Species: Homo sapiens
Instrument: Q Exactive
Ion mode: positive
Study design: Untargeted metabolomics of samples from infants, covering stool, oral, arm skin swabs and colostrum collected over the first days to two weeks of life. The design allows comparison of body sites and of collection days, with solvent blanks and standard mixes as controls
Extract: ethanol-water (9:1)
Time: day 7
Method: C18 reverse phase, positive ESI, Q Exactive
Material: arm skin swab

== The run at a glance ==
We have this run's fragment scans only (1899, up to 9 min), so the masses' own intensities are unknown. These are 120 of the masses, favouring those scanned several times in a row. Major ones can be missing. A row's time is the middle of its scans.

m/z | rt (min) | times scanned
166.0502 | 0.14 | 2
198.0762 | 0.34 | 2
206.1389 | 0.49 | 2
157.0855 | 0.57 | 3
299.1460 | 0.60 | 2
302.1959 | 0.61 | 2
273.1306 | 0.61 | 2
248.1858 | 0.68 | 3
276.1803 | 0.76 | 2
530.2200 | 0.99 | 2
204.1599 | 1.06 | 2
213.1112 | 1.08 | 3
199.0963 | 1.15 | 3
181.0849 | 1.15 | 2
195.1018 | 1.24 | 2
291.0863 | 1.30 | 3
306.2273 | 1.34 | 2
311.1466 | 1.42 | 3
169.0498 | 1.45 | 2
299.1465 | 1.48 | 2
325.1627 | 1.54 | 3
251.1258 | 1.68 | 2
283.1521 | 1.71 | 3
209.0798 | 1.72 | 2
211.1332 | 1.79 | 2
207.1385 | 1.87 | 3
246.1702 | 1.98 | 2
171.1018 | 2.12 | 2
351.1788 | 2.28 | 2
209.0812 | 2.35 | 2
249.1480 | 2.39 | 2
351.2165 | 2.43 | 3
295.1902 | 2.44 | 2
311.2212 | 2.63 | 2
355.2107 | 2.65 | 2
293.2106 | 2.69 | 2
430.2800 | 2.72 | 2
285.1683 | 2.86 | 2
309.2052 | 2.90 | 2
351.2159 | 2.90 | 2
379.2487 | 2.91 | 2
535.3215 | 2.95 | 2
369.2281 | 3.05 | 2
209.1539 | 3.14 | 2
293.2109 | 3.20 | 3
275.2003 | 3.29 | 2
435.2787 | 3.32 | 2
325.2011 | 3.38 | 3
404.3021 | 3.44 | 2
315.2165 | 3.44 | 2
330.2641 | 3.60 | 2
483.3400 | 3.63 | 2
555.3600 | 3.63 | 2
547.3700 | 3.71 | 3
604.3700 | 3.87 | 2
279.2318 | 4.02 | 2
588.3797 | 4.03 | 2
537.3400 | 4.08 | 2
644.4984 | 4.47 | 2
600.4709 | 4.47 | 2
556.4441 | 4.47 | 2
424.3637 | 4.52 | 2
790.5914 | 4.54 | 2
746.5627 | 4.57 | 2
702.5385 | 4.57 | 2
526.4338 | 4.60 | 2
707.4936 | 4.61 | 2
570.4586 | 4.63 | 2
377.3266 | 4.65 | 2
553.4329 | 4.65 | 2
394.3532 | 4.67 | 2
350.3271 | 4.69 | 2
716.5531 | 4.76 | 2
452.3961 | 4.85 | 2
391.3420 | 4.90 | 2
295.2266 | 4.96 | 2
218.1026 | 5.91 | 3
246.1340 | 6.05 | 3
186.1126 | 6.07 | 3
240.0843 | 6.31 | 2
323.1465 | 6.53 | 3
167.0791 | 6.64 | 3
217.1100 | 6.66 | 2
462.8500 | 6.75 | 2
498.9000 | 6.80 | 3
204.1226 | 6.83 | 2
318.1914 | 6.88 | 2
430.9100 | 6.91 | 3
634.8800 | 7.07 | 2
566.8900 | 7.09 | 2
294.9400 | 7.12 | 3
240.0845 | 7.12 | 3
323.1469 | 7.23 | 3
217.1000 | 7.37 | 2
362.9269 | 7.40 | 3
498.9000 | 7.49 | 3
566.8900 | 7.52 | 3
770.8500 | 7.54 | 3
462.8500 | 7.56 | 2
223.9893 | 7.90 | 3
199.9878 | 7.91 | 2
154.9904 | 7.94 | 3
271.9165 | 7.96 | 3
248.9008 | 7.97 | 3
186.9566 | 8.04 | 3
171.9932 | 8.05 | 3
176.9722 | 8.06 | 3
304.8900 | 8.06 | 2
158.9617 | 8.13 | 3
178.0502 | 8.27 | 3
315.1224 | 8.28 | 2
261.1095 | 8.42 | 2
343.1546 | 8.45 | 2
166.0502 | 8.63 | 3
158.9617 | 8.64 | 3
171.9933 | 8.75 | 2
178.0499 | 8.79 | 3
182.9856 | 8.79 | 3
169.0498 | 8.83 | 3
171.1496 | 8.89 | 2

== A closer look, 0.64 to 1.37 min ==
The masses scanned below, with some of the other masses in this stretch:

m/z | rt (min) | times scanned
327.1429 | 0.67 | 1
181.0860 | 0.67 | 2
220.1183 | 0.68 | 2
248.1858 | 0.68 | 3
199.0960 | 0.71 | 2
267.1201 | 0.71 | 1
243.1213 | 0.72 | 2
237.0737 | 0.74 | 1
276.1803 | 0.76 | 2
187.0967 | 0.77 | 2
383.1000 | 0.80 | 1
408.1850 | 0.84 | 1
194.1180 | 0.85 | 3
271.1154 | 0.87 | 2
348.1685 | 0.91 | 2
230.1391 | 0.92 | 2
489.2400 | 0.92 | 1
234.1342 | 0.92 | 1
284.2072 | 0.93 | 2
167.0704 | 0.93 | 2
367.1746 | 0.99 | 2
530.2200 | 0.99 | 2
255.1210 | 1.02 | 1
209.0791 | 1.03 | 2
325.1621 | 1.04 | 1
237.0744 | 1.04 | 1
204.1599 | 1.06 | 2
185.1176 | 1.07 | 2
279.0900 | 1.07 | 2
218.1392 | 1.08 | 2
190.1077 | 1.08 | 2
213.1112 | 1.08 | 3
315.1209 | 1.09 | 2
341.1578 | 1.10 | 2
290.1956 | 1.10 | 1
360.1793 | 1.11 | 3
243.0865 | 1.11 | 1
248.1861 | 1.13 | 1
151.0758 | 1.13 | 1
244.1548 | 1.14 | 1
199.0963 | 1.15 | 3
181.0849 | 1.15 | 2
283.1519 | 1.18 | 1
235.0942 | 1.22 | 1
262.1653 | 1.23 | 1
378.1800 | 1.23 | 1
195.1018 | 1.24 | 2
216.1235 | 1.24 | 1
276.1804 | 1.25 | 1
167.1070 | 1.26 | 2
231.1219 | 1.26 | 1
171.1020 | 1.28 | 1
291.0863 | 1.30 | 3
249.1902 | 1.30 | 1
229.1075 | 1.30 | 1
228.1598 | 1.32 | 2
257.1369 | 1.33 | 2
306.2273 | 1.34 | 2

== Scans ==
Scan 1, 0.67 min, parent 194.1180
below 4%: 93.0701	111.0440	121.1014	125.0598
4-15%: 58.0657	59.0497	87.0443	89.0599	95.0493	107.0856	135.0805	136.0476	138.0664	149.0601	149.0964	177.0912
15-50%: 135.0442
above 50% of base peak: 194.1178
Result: Ion C11H16NO2+, likely [M+H]+ of C11H15NO2; structure open. (p = 0.84).
Assigned peaks:
  58.0657: C3H8N+ (loss of C8H8O2)
  59.0497: C3H7O+ (loss of C8H9NO)
  87.0443: C4H7O2+ (loss of C7H9N)
  93.0701: C7H9+ (loss of C4H7NO2)
  95.0493: C6H7O+ (loss of C5H9NO)
  107.0856: C8H11+ (loss of C3H5NO2)
  111.0440: C6H7O2+ (loss of C5H9N)
  125.0598: C7H9O2+ (loss of C4H7N)
  135.0442: C8H7O2+ (loss of C3H9N)
  149.0601: C9H9O2+ (loss of C2H7N)
  177.0912: C11H13O2+ (loss of NH3)
  194.1178: C11H16NO2+ (precursor)

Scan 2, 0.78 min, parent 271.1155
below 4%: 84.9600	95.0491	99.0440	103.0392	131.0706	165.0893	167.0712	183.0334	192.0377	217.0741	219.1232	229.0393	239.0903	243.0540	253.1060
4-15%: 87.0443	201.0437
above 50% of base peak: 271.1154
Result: Ion formula probably C11H20NaO6+. (p = 0.53).
Assigned peaks:
  87.0443: C4H7O2+ (loss of C7H13NaO4)
  95.0491: C6H7O+
  99.0440: C5H7O2+ (loss of C6H13NaO4)
  103.0392: C4H7O3+ (loss of C7H13NaO3)
  131.0706: C6H11O3+ (loss of C5H9NaO3)
  165.0893: C8H14NaO2+ (loss of C3H6O4)
  167.0712: C9H11O3+
  219.1232: C10H19O5+ (loss of CHNaO)
  239.0903: C10H16NaO5+ (loss of CH4O)
  253.1060: C11H18NaO5+ (loss of H2O)
  271.1154: C11H20NaO6+ (precursor)

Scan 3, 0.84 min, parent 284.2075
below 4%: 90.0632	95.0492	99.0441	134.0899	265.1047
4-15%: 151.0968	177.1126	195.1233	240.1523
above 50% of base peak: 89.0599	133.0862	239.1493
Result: Tentatively 3,6,9,12,15-Pentaoxaheptadecan-1-ol, CCOCCOCCOCCOCCOCCO (C12H26O6, [M+NH4]+). (p = 0.54). Class: Organooxygen compounds.
Assigned peaks:
  89.0599: C4H9O2+
  151.0968: C6H15O4+ (loss of C6H15NO2)
  195.1233: C8H19O5+ (loss of C4H11NO)
  239.1493: C10H23O6+ (loss of C2H7N)
Candidates for C12H26O6 [M+NH4]+, with the chance of each:
  3,6,9,12,15-Pentaoxaheptadecan-1-ol, CCOCCOCCOCCOCCOCCO: 54%
  other: 46%

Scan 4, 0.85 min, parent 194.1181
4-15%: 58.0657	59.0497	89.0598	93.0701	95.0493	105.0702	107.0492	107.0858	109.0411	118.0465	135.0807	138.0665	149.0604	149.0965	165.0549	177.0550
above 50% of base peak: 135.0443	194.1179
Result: Ion C11H16NO2+, likely [M+H]+ of C11H15NO2; structure open. (p = 0.72).
Assigned peaks:
  58.0657: C3H8N+ (loss of C8H8O2)
  59.0497: C3H7O+ (loss of C8H9NO)
  93.0701: C7H9+ (loss of C4H7NO2)
  95.0493: C6H7O+ (loss of C5H9NO)
  105.0702: C8H9+ (loss of C3H7NO2)
  107.0492: C7H7O+ (loss of C4H9NO)
  107.0858: C8H11+ (loss of C3H5NO2)
  135.0443: C8H7O2+ (loss of C3H9N)
  149.0604: C9H9O2+ (loss of C2H7N)
  194.1179: C11H16NO2+ (precursor)

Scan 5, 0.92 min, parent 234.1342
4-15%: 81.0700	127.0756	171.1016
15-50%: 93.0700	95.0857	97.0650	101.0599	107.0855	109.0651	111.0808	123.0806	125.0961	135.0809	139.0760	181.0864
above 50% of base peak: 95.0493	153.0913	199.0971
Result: Ion C10H20NO5+, likely [M+NH4]+ of C10H16O5; structure open. (p = 0.98).
Assigned peaks:
  81.0700: C6H9+ (loss of C4H11NO5)
  93.0700: C7H9+
  95.0493: C6H7O+
  95.0857: C7H11+ (loss of C3H9NO5)
  97.0650: C6H9O+ (loss of C4H11NO4)
  101.0599: C5H9O2+ (loss of C5H11NO3)
  107.0855: C8H11+
  109.0651: C7H9O+
  111.0808: C7H11O+ (loss of C3H9NO4)
  127.0756: C7H11O2+ (loss of C3H9NO3)
  139.0760: C8H11O2+
  153.0913: C9H13O2+
  171.1016: C9H15O3+ (loss of CH5NO2)
  181.0864: C10H13O3+ (loss of 2 H2O + NH3)
  199.0971: C10H15O4+ (loss of H2O + NH3)

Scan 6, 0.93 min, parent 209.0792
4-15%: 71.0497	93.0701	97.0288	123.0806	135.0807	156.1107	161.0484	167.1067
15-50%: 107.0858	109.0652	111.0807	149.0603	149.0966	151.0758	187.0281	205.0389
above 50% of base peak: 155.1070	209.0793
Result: Composition C9H14NaO4+; not identified further. This ion alone may not settle the call.

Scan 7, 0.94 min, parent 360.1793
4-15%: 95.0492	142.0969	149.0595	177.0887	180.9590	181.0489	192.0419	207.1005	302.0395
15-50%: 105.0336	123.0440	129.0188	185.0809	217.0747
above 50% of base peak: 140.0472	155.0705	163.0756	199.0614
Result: Ion formula probably C20H26NO5+. (p = 0.81).
Assigned peaks:
  95.0492: C6H7O+
  105.0336: C7H5O+
  123.0440: C7H7O2+
  129.0188: C5H5O4+
  149.0595: C9H9O2+
  155.0705: C8H11O3+
  163.0756: C10H11O2+ (loss of C10H15NO3)
  181.0489: C9H9O4+ (loss of C11H17NO)
  185.0809: C9H13O4+ (loss of C11H13NO)
  199.0614: C9H11O5+ (loss of C11H15N)
  207.1005: C12H15O3+ (loss of C8H11NO2)

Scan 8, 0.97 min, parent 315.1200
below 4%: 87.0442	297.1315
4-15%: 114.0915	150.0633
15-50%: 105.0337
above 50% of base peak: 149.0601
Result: Tentatively Diethylene glycol dibenzoate, O=C(OCCOCCOC(=O)c1ccccc1)c1ccccc1 (C18H18O5, [M+H]+). This scan alone may not settle the call. (p = 0.56).
Assigned peaks:
  105.0337: C7H5O+
  149.0601: C9H9O2+ (loss of C9H10O3)
Candidates for C18H18O5 [M+H]+, with the chance of each:
  Diethylene glycol dibenzoate, O=C(OCCOCCOC(=O)c1ccccc1)c1ccccc1: 56%
  other: 44%

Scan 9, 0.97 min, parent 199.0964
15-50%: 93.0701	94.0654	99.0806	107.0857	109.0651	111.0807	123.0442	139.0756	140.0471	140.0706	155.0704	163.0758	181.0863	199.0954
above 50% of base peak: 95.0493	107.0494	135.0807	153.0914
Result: Composition C10H15O4+; not identified further. (p = 1.00).
Assigned peaks:
  93.0701: C7H9+ (loss of C3H6O4)
  95.0493: C6H7O+ (loss of C4H8O3)
  99.0806: C6H11O+ (loss of C4H4O3)
  107.0494: C7H7O+ (loss of C3H8O3)
  107.0857: C8H11+ (loss of C2H4O4)
  109.0651: C7H9O+ (loss of C3H6O3)
  111.0807: C7H11O+ (loss of C3H4O3)
  123.0442: C7H7O2+ (loss of C3H8O2)
  139.0756: C8H11O2+ (loss of C2H4O2)
  153.0914: C9H13O2+ (loss of CH2O2)
  155.0704: C8H11O3+ (loss of C2H4O)
  163.0758: C10H11O2+ (loss of 2 H2O)
  181.0863: C10H13O3+ (loss of H2O)
  199.0954: C10H15O4+ (precursor)

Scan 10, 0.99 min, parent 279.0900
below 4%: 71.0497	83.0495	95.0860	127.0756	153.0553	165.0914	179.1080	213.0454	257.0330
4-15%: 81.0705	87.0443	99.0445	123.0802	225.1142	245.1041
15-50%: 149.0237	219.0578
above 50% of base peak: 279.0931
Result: Mass differences fit H2S to 245.1041. Low-mass fragments fit 95.0860 C7H11+, 87.0443 C4H7O2+, 81.0705 C6H9+. Candidate ion formulas, none certain: C12H15N4O2S+ 0.09. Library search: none.

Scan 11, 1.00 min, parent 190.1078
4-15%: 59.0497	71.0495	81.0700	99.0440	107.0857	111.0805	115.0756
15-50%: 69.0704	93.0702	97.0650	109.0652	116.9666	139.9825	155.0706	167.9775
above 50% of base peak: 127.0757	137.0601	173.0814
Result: Ion C8H16NO4+, likely [M+NH4]+ of C8H12O4; structure open. (p = 0.96).
Assigned peaks:
  59.0497: C3H7O+ (loss of C5H9NO3)
  69.0704: C5H9+ (loss of C3H7NO4)
  71.0495: C4H7O+ (loss of C4H9NO3)
  81.0700: C6H9+ (loss of C2H7NO4)
  93.0702: C7H9+
  97.0650: C6H9O+ (loss of C2H7NO3)
  99.0440: C5H7O2+ (loss of C3H9NO2)
  109.0652: C7H9O+
  111.0805: C7H11O+ (loss of CH5NO3)
  115.0756: C6H11O2+ (loss of C2H5NO2)
  127.0757: C7H11O2+ (loss of CH5NO2)
  137.0601: C8H9O2+ (loss of 2 H2O + NH3)
  155.0706: C8H11O3+ (loss of H2O + NH3)
  173.0814: C8H13O4+ (loss of NH3)

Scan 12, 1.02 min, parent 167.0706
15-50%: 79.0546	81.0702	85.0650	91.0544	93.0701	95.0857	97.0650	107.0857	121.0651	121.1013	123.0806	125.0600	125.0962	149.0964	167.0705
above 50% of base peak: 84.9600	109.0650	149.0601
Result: Ion C9H11O3+, likely [M+H]+ of C9H10O3; structure open. (p = 0.80).
Assigned peaks:
  79.0546: C6H7+ (loss of C3H4O3)
  81.0702: C6H9+ (loss of C3H2O3)
  85.0650: C5H9O+ (loss of C4H2O2)
  91.0544: C7H7+ (loss of C2H4O3)
  93.0701: C7H9+ (loss of C2H2O3)
  95.0857: C7H11+ (loss of C2O3)
  97.0650: C6H9O+ (loss of C3H2O2)
  109.0650: C7H9O+ (loss of C2H2O2)
  121.0651: C8H9O+ (loss of CH2O2)
  125.0600: C7H9O2+ (loss of C2H2O)
  149.0601: C9H9O2+ (loss of H2O)
  167.0705: C9H11O3+ (precursor)

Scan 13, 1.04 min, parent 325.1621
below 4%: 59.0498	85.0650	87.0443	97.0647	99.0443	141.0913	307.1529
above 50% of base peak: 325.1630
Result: Ion C15H26NaO6+, likely [M+Na]+ of C15H26O6; structure open. (p = 0.94).
Assigned peaks:
  59.0498: C3H7O+
  85.0650: C5H9O+
  87.0443: C4H7O2+
  97.0647: C6H9O+
  99.0443: C5H7O2+
  141.0913: C8H13O2+ (loss of C7H13NaO4)
  307.1529: C15H24NaO5+ (loss of H2O)
  325.1630: C15H26NaO6+ (precursor)

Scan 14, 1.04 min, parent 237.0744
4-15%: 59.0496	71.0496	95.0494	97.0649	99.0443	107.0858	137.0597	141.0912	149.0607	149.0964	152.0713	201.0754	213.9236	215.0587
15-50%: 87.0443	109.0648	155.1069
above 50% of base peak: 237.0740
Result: Ion C10H14NaO5+, likely [M+Na]+ of C10H14O5; structure open. (p = 0.76).
Assigned peaks:
  59.0496: C3H7O+ (loss of C7H7NaO4)
  71.0496: C4H7O+ (loss of C6H7NaO4)
  87.0443: C4H7O2+ (loss of C6H7NaO3)
  95.0494: C6H7O+ (loss of C4H7NaO4)
  97.0649: C6H9O+ (loss of C4H5NaO4)
  99.0443: C5H7O2+ (loss of C5H7NaO3)
  107.0858: C8H11+ (loss of C2H3NaO5)
  109.0648: C7H9O+ (loss of C3H5NaO4)
  137.0597: C8H9O2+ (loss of C2H5NaO3)
  141.0912: C8H13O2+ (loss of C2HNaO3)
  149.0607: C9H9O2+
  237.0740: C10H14NaO5+ (precursor)

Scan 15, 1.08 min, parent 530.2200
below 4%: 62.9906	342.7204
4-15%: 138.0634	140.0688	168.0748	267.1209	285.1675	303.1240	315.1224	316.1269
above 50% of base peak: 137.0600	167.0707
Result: Ion C24H36NO12+, likely [M+NH4]+ of C24H32O12; structure open. (p = 0.99).
Assigned peaks:
  137.0600: C8H9O2+
  167.0707: C9H11O3+
  267.1209: C14H19O5+
  285.1675: C15H25O5+
  303.1240: C17H19O5+
  316.1269: C10H22NO10+

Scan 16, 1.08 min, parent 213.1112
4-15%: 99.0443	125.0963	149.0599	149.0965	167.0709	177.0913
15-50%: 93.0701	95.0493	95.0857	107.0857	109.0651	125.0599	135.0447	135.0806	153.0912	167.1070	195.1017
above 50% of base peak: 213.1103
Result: Ion formula probably C11H17O4+. (p = 0.75).
Assigned peaks:
  93.0701: C7H9+ (loss of C4H8O4)
  95.0493: C6H7O+ (loss of C5H10O3)
  95.0857: C7H11+ (loss of C4H6O4)
  99.0443: C5H7O2+ (loss of C6H10O2)
  107.0857: C8H11+ (loss of C3H6O4)
  109.0651: C7H9O+ (loss of C4H8O3)
  125.0599: C7H9O2+ (loss of C4H8O2)
  135.0447: C8H7O2+
  149.0599: C9H9O2+
  153.0912: C9H13O2+ (loss of C2H4O2)
  167.0709: C9H11O3+ (loss of C2H6O)
  167.1070: C10H15O2+ (loss of CH2O2)
  177.0913: C11H13O2+ (loss of 2 H2O)
  195.1017: C11H15O3+ (loss of H2O)
  213.1103: C11H17O4+ (precursor)

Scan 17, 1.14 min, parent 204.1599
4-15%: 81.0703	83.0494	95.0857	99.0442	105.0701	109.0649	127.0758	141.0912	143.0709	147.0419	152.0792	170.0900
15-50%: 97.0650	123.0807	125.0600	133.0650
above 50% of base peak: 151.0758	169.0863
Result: Ion formula probably C10H22NO3+. Much of the strong signal is not assigned to this ion.

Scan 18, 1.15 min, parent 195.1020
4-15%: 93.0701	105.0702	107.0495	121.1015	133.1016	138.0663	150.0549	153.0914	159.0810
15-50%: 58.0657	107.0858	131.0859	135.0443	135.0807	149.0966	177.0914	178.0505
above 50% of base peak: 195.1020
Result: Ion C11H15O3+, likely [M+H]+ of C11H14O3; structure open. (p = 0.82).
Assigned peaks:
  93.0701: C7H9+ (loss of C4H6O3)
  105.0702: C8H9+ (loss of C3H6O3)
  107.0495: C7H7O+ (loss of C4H8O2)
  107.0858: C8H11+ (loss of C3H4O3)
  131.0859: C10H11+ (loss of CH2O2 + H2O)
  135.0443: C8H7O2+ (loss of C3H8O)
  153.0914: C9H13O2+ (loss of C2H2O)
  159.0810: C11H11O+ (loss of 2 H2O)
  177.0914: C11H13O2+ (loss of H2O)
  195.1020: C11H15O3+ (precursor)

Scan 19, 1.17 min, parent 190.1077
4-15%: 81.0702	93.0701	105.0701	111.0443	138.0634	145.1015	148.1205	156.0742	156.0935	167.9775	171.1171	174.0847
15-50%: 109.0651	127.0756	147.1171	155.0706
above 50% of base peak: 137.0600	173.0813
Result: Ion C8H16NO4+, likely [M+NH4]+ of C8H12O4; structure open. (p = 0.94).
Assigned peaks:
  81.0702: C6H9+ (loss of C2H7NO4)
  93.0701: C7H9+
  109.0651: C7H9O+
  111.0443: C6H7O2+
  127.0756: C7H11O2+ (loss of CH5NO2)
  137.0600: C8H9O2+ (loss of 2 H2O + NH3)
  155.0706: C8H11O3+ (loss of H2O + NH3)
  173.0813: C8H13O4+ (loss of NH3)

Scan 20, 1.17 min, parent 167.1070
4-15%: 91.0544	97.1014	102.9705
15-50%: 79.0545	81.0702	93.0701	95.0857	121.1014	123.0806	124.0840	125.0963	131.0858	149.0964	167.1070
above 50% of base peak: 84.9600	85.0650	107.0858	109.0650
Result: Ion C10H15O2+, likely [M+H]+ of C10H14O2; structure open. (p = 0.81).
Assigned peaks:
  79.0545: C6H7+ (loss of C4H8O2)
  81.0702: C6H9+ (loss of C4H6O2)
  85.0650: C5H9O+ (loss of C5H6O)
  91.0544: C7H7+ (loss of C3H8O2)
  93.0701: C7H9+ (loss of C3H6O2)
  95.0857: C7H11+ (loss of C3H4O2)
  97.1014: C7H13+ (loss of C3H2O2)
  107.0858: C8H11+ (loss of C2H4O2)
  109.0650: C7H9O+ (loss of C3H6O)
  131.0858: C10H11+ (loss of 2 H2O)
  167.1070: C10H15O2+ (precursor)

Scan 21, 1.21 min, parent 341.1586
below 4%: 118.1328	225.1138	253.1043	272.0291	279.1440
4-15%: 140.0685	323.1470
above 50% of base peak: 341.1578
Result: Mass differences fit H2O to 323.1470. Low-mass fragments fit 118.1328 C5H16N3+. Candidate ion formulas, none certain: C16H22N4NaO3+ 0.13. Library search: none.

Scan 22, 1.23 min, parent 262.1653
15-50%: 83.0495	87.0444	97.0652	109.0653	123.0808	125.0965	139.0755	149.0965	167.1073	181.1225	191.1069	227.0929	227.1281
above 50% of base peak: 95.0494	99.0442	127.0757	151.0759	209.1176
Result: Ion C12H24NO5+, likely [M+NH4]+ of C12H20O5; structure open. (p = 0.92).
Assigned peaks:
  83.0495: C5H7O+ (loss of C7H17NO4)
  87.0444: C4H7O2+ (loss of C8H17NO3)
  95.0494: C6H7O+
  97.0652: C6H9O+ (loss of C6H15NO4)
  99.0442: C5H7O2+ (loss of C7H17NO3)
  109.0653: C7H9O+
  127.0757: C7H11O2+ (loss of C5H13NO3)
  139.0755: C8H11O2+
  151.0759: C9H11O2+
  167.1073: C10H15O2+
  181.1225: C11H17O2+
  191.1069: C12H15O2+
  209.1176: C12H17O3+ (loss of 2 H2O + NH3)
  227.1281: C12H19O4+ (loss of H2O + NH3)

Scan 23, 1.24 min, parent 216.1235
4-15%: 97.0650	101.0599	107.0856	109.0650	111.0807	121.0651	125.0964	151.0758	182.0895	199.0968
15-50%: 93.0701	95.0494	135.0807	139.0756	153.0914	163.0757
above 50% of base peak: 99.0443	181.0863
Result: Composition C10H18NO4+; not identified further. (p = 1.00).
Assigned peaks:
  93.0701: C7H9+ (loss of C3H9NO4)
  95.0494: C6H7O+ (loss of C4H11NO3)
  97.0650: C6H9O+ (loss of C4H9NO3)
  99.0443: C5H7O2+ (loss of C5H11NO2)
  101.0599: C5H9O2+ (loss of C5H9NO2)
  107.0856: C8H11+ (loss of C2H7NO4)
  109.0650: C7H9O+ (loss of C3H9NO3)
  111.0807: C7H11O+ (loss of C3H7NO3)
  121.0651: C8H9O+
  139.0756: C8H11O2+ (loss of C2H7NO2)
  151.0758: C9H11O2+
  153.0914: C9H13O2+ (loss of CH5NO2)
  163.0757: C10H11O2+ (loss of 2 H2O + NH3)
  181.0863: C10H13O3+ (loss of H2O + NH3)
  199.0968: C10H15O4+ (loss of NH3)

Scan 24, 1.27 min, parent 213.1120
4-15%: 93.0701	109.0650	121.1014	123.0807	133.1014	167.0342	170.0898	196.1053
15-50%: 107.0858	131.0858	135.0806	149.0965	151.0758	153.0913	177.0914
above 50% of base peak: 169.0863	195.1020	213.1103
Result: Composition C11H17O4+; not identified further. This scan alone may not settle the call. (p = 0.98).
Assigned peaks:
  93.0701: C7H9+ (loss of C4H8O4)
  107.0858: C8H11+ (loss of C3H6O4)
  109.0650: C7H9O+ (loss of C4H8O3)
  131.0858: C10H11+
  151.0758: C9H11O2+ (loss of C2H6O2)
  153.0913: C9H13O2+ (loss of C2H4O2)
  169.0863: C9H13O3+ (loss of C2H4O)
  177.0914: C11H13O2+ (loss of 2 H2O)
  195.1020: C11H15O3+ (loss of H2O)
  213.1103: C11H17O4+ (precursor)

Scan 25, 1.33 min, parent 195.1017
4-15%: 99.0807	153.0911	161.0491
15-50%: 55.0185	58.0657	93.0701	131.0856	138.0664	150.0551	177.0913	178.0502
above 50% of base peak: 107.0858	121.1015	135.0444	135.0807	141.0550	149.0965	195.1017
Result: Composition C11H15O3+; not identified further. (p = 0.92).
Assigned peaks:
  55.0185: C3H3O+ (loss of C8H12O2)
  93.0701: C7H9+ (loss of C4H6O3)
  99.0807: C6H11O+ (loss of C5H4O2)
  107.0858: C8H11+ (loss of C3H4O3)
  131.0856: C10H11+ (loss of CH2O2 + H2O)
  135.0444: C8H7O2+ (loss of C3H8O)
  141.0550: C7H9O3+ (loss of C4H6)
  153.0911: C9H13O2+ (loss of C2H2O)
  177.0913: C11H13O2+ (loss of H2O)
  195.1017: C11H15O3+ (precursor)

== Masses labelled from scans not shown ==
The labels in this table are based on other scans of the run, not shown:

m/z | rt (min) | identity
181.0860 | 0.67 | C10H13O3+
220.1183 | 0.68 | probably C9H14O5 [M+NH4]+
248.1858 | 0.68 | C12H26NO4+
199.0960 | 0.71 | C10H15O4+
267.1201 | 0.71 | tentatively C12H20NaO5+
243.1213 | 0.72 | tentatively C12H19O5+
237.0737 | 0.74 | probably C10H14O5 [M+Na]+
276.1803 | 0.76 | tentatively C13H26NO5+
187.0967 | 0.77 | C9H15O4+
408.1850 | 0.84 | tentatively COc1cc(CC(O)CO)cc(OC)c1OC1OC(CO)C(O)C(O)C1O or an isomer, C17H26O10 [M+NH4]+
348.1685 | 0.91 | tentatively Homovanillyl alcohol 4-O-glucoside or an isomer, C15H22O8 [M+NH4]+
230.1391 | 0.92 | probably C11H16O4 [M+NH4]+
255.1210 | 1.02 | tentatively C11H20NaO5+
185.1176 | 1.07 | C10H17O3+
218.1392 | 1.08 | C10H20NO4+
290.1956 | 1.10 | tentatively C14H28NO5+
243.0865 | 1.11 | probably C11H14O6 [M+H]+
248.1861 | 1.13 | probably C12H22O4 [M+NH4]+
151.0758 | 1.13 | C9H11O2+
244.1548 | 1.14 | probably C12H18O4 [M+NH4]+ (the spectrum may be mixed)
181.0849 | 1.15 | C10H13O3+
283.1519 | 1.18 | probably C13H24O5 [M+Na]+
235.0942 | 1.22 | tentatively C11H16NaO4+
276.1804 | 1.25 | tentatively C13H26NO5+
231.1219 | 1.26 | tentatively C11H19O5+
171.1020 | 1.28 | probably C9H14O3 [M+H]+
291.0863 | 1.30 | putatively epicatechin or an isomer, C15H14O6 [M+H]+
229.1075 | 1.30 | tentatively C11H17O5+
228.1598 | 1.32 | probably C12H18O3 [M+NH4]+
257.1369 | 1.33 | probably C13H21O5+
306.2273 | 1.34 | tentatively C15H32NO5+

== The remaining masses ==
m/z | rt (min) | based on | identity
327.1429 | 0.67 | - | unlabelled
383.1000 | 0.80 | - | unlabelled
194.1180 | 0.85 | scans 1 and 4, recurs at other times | probably C11H15NO2 [M+H]+ (perhaps background, or a peak's tail)
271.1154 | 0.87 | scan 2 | tentatively C11H20NaO6+
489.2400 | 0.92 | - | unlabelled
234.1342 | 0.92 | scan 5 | probably C10H16O5 [M+NH4]+
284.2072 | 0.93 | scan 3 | tentatively 3,6,9,12,15-Pentaoxaheptadecan-1-ol, C12H26O6 [M+NH4]+, usually a lab contaminant
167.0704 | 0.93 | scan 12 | probably C9H10O3 [M+H]+
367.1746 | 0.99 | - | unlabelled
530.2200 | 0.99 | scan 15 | probably C24H32O12 [M+NH4]+
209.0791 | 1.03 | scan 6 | probably C9H14NaO4+
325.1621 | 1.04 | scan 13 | probably C15H26O6 [M+Na]+
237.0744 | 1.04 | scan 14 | probably C10H14O5 [M+Na]+
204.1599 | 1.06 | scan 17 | tentatively C10H22NO3+ (the spectrum may be mixed)
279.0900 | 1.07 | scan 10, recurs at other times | unlabelled (perhaps background, or a peak's tail)
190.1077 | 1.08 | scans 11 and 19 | probably C8H12O4 [M+NH4]+
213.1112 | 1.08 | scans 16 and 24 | tentatively C11H17O4+
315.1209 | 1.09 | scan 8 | tentatively Diethylene glycol dibenzoate, C18H18O5 [M+H]+, usually a lab contaminant
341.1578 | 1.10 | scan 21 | unlabelled
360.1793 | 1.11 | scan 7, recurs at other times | tentatively C20H26NO5+ (perhaps background, or a peak's tail)
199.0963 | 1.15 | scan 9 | C10H15O4+
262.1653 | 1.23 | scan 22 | probably C12H20O5 [M+NH4]+
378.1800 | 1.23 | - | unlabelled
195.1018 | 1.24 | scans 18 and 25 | probably C11H14O3 [M+H]+
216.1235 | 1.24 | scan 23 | C10H18NO4+
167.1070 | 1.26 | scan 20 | probably C10H14O2 [M+H]+
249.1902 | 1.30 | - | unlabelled